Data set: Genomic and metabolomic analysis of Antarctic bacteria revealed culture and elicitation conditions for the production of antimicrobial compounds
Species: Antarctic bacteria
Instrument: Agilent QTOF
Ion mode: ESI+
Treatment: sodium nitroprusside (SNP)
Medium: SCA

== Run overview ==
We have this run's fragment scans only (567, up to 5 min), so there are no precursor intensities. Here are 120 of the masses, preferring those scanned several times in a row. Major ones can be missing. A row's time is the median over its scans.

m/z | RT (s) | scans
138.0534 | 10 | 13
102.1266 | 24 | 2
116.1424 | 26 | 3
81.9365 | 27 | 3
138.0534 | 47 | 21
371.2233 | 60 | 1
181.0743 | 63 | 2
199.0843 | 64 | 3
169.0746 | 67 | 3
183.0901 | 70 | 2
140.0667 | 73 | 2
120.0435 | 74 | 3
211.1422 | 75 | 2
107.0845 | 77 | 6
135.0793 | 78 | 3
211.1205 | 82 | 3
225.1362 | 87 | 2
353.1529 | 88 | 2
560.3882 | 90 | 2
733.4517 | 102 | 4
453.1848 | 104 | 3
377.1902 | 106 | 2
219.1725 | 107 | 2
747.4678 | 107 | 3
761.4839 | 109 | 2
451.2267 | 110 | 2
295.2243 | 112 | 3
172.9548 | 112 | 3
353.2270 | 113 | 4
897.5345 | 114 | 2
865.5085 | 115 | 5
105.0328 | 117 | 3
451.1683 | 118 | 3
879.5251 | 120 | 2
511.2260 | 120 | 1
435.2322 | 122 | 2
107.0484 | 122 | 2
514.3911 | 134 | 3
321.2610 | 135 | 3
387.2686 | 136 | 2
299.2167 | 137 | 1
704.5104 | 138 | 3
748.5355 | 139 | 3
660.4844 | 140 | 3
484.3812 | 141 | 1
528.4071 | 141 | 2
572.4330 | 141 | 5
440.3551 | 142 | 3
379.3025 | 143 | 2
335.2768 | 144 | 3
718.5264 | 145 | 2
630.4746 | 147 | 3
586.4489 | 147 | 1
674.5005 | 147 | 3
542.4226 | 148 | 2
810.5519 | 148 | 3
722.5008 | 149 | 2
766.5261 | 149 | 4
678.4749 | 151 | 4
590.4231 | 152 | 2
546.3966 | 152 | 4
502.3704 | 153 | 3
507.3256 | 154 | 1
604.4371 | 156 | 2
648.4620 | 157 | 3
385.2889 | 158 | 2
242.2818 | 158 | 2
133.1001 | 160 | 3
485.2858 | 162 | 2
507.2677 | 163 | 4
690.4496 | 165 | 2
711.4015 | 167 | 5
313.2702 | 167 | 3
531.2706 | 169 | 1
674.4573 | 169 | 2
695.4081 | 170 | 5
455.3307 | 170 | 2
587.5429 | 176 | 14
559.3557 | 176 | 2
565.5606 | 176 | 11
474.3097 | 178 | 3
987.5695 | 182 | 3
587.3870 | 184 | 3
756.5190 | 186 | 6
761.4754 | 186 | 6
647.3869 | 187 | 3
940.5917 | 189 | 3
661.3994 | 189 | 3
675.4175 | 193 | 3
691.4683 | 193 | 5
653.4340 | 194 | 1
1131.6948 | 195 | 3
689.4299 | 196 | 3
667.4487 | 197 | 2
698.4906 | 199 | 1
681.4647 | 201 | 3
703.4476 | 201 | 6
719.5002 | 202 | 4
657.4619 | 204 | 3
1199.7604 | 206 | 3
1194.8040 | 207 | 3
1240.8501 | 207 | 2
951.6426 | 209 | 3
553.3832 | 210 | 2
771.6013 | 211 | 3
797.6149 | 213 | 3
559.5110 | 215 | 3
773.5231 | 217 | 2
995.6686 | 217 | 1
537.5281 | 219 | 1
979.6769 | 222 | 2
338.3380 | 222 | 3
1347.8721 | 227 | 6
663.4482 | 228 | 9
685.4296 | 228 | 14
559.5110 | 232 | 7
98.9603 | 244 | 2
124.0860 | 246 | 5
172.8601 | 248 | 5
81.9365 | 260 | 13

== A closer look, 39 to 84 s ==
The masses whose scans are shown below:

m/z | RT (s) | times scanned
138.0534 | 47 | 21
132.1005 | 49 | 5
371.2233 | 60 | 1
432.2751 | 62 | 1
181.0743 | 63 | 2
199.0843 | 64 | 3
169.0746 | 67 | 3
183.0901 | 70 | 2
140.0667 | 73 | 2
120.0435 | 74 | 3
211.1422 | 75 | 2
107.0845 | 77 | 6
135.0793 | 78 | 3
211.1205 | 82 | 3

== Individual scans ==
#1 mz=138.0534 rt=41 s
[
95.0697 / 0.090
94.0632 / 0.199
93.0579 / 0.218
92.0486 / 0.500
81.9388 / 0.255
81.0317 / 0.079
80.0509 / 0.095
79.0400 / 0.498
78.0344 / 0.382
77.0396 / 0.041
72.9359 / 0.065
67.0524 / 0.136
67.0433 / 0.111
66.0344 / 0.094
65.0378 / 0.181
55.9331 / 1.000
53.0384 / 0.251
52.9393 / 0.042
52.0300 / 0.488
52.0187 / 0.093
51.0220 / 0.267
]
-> Ion formula C7H8NO2+; adduct and structure open. (p = 1.00).
Peak assignments:
- 51.0220 = C4H3+
- 52.0187 = C3H2N+
- 53.0384 = C4H5+
- 65.0378 = C5H5+
- 66.0344 = C4H4N+
- 67.0524 = C5H7+
- 77.0396 = C6H5+
- 78.0344 = C5H4N+
- 81.0317 = C5H5O+
- 92.0486 = C6H6N+
- 94.0632 = C6H8N+

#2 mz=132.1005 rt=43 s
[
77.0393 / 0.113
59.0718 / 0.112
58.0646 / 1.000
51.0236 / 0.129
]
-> Ion C6H14NO2+, likely [M+H]+ of C6H13NO2; structure open. (p = 0.74).
Structure candidates, most likely first:
- Alanine betaine, CC(C(=O)[O-])[N+](C)(C)C as [M+H]+ 29%
- (2-methoxy-2-oxoethyl)-trimethylazanium, COC(=O)C[N+](C)(C)C as [M]+ 7%
- Beta-alanine betaine, C[N+](C)(C)CCC(=O)[O-] as [M+H]+ 4%
- (3-hydroxy-2-oxopropyl)-trimethylazanium, C[N+](C)(C)CC(=O)CO as [M]+ 4%
- not listed 56%
Peak assignments:
- 51.0236 = C4H3+
- 58.0646 = C3H8N+

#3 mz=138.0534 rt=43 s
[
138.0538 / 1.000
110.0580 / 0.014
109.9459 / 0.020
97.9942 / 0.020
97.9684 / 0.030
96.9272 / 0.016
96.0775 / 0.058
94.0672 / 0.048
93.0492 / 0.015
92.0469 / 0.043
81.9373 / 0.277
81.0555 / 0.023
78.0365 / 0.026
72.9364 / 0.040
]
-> Ion formula C7H8NO2+; adduct and structure open. This scan alone may not settle the call.

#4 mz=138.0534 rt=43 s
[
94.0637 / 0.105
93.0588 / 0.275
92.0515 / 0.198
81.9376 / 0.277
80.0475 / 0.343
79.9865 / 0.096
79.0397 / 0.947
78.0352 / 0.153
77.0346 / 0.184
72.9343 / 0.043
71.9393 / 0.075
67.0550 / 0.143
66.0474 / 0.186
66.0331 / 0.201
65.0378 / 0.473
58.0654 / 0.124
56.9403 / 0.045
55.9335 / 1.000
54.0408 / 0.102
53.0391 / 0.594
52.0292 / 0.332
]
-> Ion formula C7H8NO2+; adduct and structure open. Much of the strong signal is not assigned to this ion.

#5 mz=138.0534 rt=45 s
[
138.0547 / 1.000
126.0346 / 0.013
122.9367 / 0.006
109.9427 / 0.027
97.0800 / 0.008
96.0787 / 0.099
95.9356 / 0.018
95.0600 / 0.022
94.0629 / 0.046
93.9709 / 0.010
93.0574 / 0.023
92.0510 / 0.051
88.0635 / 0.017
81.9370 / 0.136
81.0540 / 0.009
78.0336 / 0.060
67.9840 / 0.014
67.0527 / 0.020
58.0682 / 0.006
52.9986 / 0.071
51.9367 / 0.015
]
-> Ion formula C7H8NO2+; adduct and structure open.

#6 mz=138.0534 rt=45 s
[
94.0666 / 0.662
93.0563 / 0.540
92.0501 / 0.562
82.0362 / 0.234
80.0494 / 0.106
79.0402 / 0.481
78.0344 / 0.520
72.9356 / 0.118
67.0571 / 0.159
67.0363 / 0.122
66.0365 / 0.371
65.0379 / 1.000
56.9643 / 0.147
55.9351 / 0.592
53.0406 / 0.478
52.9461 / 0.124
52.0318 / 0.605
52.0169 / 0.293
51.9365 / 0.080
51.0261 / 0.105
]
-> Ion formula C7H8NO2+; adduct and structure open. This scan alone may not settle the call. (p = 0.98).
Peak assignments:
- 52.0169 = C3H2N+
- 65.0379 = C5H5+
- 78.0344 = C5H4N+
- 80.0494 = C5H6N+
- 92.0501 = C6H6N+

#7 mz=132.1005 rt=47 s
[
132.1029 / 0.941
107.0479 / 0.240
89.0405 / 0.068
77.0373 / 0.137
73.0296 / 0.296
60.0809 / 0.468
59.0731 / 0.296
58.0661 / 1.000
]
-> Ion C6H14NO2+, likely [M+H]+ of C6H13NO2; structure open. (p = 0.89).
Structure candidates for C6H13NO2 [M+H]+, most likely first:
- Beta-alanine betaine, C[N+](C)(C)CCC(=O)[O-] 55%
- not listed 45%
Peak assignments:
- 58.0661 = C3H8N+
- 60.0809 = C3H10N+
- 73.0296 = C3H5O2+
- 132.1029 = precursor

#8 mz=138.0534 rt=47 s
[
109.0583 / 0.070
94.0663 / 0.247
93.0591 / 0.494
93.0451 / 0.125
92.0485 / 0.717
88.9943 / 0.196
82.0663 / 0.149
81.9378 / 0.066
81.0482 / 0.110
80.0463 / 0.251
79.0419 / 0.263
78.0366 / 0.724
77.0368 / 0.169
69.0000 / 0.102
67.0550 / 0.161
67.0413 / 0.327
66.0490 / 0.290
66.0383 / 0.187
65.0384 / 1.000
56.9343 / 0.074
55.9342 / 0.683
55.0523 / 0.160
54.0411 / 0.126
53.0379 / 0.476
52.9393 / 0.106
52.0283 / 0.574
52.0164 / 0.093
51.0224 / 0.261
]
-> Ion formula C7H8NO2+; adduct and structure open. Much of the strong signal is not assigned to this ion.

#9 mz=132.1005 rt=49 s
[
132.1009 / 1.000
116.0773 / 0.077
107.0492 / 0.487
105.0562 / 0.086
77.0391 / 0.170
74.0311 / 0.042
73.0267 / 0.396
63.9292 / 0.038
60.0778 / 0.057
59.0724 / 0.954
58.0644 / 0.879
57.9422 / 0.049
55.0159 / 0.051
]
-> Ion formula C6H14NO2+; adduct and structure open. This scan alone may not settle the call. (p = 0.98).
Structure candidates, most likely first:
- (2-hydroxy-3-oxopropyl)-trimethylazanium, C[N+](C)(C)CC(O)C=O as [M]+ 17%
- Beta-alanine betaine, C[N+](C)(C)CCC(=O)[O-] as [M+H]+ 13%
- not listed 70%
Peak assignments:
- 58.0644 = C3H8N+
- 73.0267 = C3H5O2+
- 132.1009 = precursor

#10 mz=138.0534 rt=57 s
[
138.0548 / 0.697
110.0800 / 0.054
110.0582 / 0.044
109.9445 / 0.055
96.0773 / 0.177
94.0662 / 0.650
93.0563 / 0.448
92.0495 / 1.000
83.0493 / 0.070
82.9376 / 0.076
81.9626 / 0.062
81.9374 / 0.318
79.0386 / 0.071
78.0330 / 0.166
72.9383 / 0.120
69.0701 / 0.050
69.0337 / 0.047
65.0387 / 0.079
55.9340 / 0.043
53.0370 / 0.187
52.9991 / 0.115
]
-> C7H7NO2, [M+H]+: Trigonelline or an isomer (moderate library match). C[n+]1cccc(C(=O)[O-])c1.
Peak assignments:
- 53.0370 = C4H5+
- 65.0387 = C5H5+
- 78.0330 = C5H4N+
- 92.0495 = C6H6N+
- 94.0662 = C6H8N+
- 110.0582 = C6H8NO+
- 138.0548 = precursor

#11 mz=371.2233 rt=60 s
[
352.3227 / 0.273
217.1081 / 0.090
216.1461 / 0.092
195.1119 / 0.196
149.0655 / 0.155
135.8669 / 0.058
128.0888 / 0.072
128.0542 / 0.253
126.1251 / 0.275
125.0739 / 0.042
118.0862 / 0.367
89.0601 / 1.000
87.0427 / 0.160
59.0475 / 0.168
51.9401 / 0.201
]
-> Ion formula C16H35O9+; adduct and structure open. This scan alone may not settle the call. Much of the strong signal is not assigned to this ion.

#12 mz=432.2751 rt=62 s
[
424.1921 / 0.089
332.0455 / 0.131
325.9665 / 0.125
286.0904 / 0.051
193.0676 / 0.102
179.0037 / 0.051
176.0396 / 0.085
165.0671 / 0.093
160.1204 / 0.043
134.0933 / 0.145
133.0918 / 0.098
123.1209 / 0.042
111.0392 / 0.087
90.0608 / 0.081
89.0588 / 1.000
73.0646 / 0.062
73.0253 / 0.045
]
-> Tentatively Nonaethylene glycol, OCCOCCOCCOCCOCCOCCOCCOCCOCCO (C18H38O10, [M+NH4]+). (p = 0.69). Class: Organooxygen compounds. This scan alone may not settle the call.
Structure candidates for C18H38O10 [M+NH4]+, most likely first:
- Nonaethylene glycol, OCCOCCOCCOCCOCCOCCOCCOCCOCCO 69%
- not listed 31%
Peak assignments:
- 73.0646 = C4H9O+
- 89.0588 = C4H9O2+

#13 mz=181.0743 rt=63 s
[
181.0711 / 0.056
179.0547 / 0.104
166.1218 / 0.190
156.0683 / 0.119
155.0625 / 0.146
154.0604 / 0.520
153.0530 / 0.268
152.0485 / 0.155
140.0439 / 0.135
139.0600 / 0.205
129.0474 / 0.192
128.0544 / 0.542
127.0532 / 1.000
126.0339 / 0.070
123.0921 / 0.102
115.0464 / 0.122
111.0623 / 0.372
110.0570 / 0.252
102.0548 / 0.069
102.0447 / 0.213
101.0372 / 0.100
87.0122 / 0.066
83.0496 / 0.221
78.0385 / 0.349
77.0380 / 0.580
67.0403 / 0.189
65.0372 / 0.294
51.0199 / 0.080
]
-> Tentatively 1,10-Phenanthroline, c1cnc2c(c1)ccc1cccnc12 (C12H8N2, [M+H]+). Much of the strong signal is not assigned to this ion.

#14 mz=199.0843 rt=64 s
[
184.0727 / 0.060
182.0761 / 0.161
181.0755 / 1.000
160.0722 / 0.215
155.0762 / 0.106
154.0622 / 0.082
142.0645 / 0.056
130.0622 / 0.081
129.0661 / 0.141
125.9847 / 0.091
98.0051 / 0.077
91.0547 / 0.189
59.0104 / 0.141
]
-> Ion C12H11N2O+, likely [M+H]+ of C12H10N2O; structure open. This scan alone may not settle the call. (p = 0.93).
Peak assignments:
- 91.0547 = C7H7+
- 142.0645 = C10H8N+
- 181.0755 = C12H9N2+

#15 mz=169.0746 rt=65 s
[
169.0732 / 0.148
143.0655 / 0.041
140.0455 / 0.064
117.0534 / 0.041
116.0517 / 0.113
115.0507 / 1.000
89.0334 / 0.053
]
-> Ion formula C11H9N2+; adduct and structure open. This scan alone may not settle the call. Much of the strong signal is not assigned to this ion.

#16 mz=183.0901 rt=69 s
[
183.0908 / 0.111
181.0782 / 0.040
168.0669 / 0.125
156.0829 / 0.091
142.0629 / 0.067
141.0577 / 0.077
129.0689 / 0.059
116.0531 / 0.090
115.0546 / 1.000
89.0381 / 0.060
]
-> C12H10N2, seen as [M+H]+; assigned to Harman, Cc1nccc2c1[nH]c1ccccc12. (p = 0.92).
Structure candidates for C12H10N2 [M+H]+, most likely first:
- Harman, Cc1nccc2c1[nH]c1ccccc12 92%
- not listed 8%
Peak assignments:
- 89.0381 = C7H5+
- 115.0546 = C9H7+
- 129.0689 = C10H9+
- 183.0908 = precursor

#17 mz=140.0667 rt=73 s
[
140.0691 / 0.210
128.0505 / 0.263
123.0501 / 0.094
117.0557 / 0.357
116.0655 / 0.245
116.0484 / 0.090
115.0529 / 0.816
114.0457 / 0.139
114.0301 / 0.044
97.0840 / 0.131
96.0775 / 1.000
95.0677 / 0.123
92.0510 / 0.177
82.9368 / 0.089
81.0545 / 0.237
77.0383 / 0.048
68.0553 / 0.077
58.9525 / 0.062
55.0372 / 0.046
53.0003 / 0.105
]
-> Best ion formula, uncertain: C5H11NNaO2+. This scan alone may not settle the call. Much of the strong signal is not assigned to this ion.

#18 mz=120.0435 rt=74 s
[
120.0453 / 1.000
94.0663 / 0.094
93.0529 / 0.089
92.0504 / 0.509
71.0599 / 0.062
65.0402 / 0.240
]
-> Tentatively 2-Aminobenzoic acid, Nc1ccccc1C(=O)O (C7H7NO2, [M+H-H2O]+). This scan alone may not settle the call. (p = 0.69).
Structure candidates for C7H7NO2 [M+H-H2O]+, most likely first:
- 2-Aminobenzoic acid, Nc1ccccc1C(=O)O 69%
- not listed 31%
Peak assignments:
- 92.0504 = C6H6N+
- 120.0453 = precursor

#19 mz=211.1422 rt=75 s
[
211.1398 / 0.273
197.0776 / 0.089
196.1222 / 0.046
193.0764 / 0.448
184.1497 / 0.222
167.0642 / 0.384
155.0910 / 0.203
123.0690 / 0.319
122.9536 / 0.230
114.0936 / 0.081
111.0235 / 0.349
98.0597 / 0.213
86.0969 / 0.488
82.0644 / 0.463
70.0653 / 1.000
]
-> Ion formula C11H19N2O2+; adduct and structure open. (p = 0.94).
Peak assignments:
- 70.0653 = C4H8N+
- 82.0644 = C5H8N+
- 86.0969 = C5H12N+
- 98.0597 = C5H8NO+

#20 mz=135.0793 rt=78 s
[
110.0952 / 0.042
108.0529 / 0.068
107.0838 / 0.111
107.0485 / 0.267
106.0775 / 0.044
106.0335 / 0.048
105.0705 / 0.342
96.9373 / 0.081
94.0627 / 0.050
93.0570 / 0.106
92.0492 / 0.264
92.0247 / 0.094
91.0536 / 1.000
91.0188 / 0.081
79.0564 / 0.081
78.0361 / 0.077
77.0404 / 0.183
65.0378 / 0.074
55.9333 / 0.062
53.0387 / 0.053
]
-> Ion C9H11O+, likely [M+H]+ of C9H10O; structure open. (p = 0.88).
Structure candidates for C9H10O [M+H]+, most likely first:
- Phenylacetone, CC(=O)Cc1ccccc1 25%
- 2,4-Dimethylbenzaldehyde, Cc1ccc(C=O)c(C)c1 8%
- Hydrocinnamaldehyde, O=CCCc1ccccc1 8%
- Propiophenone, CCC(=O)c1ccccc1 5%
- not listed 54%
Peak assignments:
- 53.0387 = C4H5+
- 65.0378 = C5H5+
- 91.0536 = C7H7+
- 105.0705 = C8H9+
- 107.0485 = C7H7O+
- 107.0838 = C8H11+

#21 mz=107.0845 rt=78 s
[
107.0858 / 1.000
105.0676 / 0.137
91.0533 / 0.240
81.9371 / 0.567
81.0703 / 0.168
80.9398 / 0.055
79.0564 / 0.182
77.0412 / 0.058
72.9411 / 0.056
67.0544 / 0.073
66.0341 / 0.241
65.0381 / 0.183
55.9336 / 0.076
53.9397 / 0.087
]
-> Best ion formula, uncertain: C8H11+.

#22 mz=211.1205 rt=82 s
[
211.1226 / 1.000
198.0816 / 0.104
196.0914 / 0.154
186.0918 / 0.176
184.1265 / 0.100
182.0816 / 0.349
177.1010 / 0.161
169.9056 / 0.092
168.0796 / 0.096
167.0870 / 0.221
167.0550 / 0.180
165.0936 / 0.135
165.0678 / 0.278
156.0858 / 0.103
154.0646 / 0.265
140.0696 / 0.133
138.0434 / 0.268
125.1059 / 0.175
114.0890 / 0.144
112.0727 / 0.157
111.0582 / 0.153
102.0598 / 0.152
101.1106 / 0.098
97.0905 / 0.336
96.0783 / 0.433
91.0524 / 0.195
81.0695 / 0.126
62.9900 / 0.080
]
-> Ion formula C14H15N2+; adduct and structure open. This scan alone may not settle the call. Much of the strong signal is not assigned to this ion.

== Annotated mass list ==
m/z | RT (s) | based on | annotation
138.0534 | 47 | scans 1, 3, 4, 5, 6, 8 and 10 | tentatively Trigonelline or an isomer, C7H7NO2 [M+H]+
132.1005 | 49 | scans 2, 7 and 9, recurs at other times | probably C6H13NO2 [M+H]+ (perhaps background, or a peak's tail)
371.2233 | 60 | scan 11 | probably C16H35O9+ (the spectrum may be mixed)
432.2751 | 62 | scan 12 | tentatively Nonaethylene glycol, C18H38O10 [M+NH4]+, usually a lab contaminant
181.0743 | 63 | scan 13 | tentatively 1,10-Phenanthroline, C12H8N2 [M+H]+ (the spectrum may be mixed), usually a lab contaminant
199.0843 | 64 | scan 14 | probably C12H10N2O [M+H]+
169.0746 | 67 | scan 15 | probably C11H9N2+ (the spectrum may be mixed)
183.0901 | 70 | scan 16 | Harman, C12H10N2 [M+H]+
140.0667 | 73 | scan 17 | tentatively C5H11NNaO2+ (the spectrum may be mixed)
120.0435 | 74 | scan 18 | tentatively 2-Aminobenzoic acid, C7H7NO2 [M+H-H2O]+
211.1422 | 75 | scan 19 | C11H19N2O2+
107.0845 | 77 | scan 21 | tentatively C8H11+
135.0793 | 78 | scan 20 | probably C9H10O [M+H]+
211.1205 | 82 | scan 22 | probably C14H15N2+ (the spectrum may be mixed)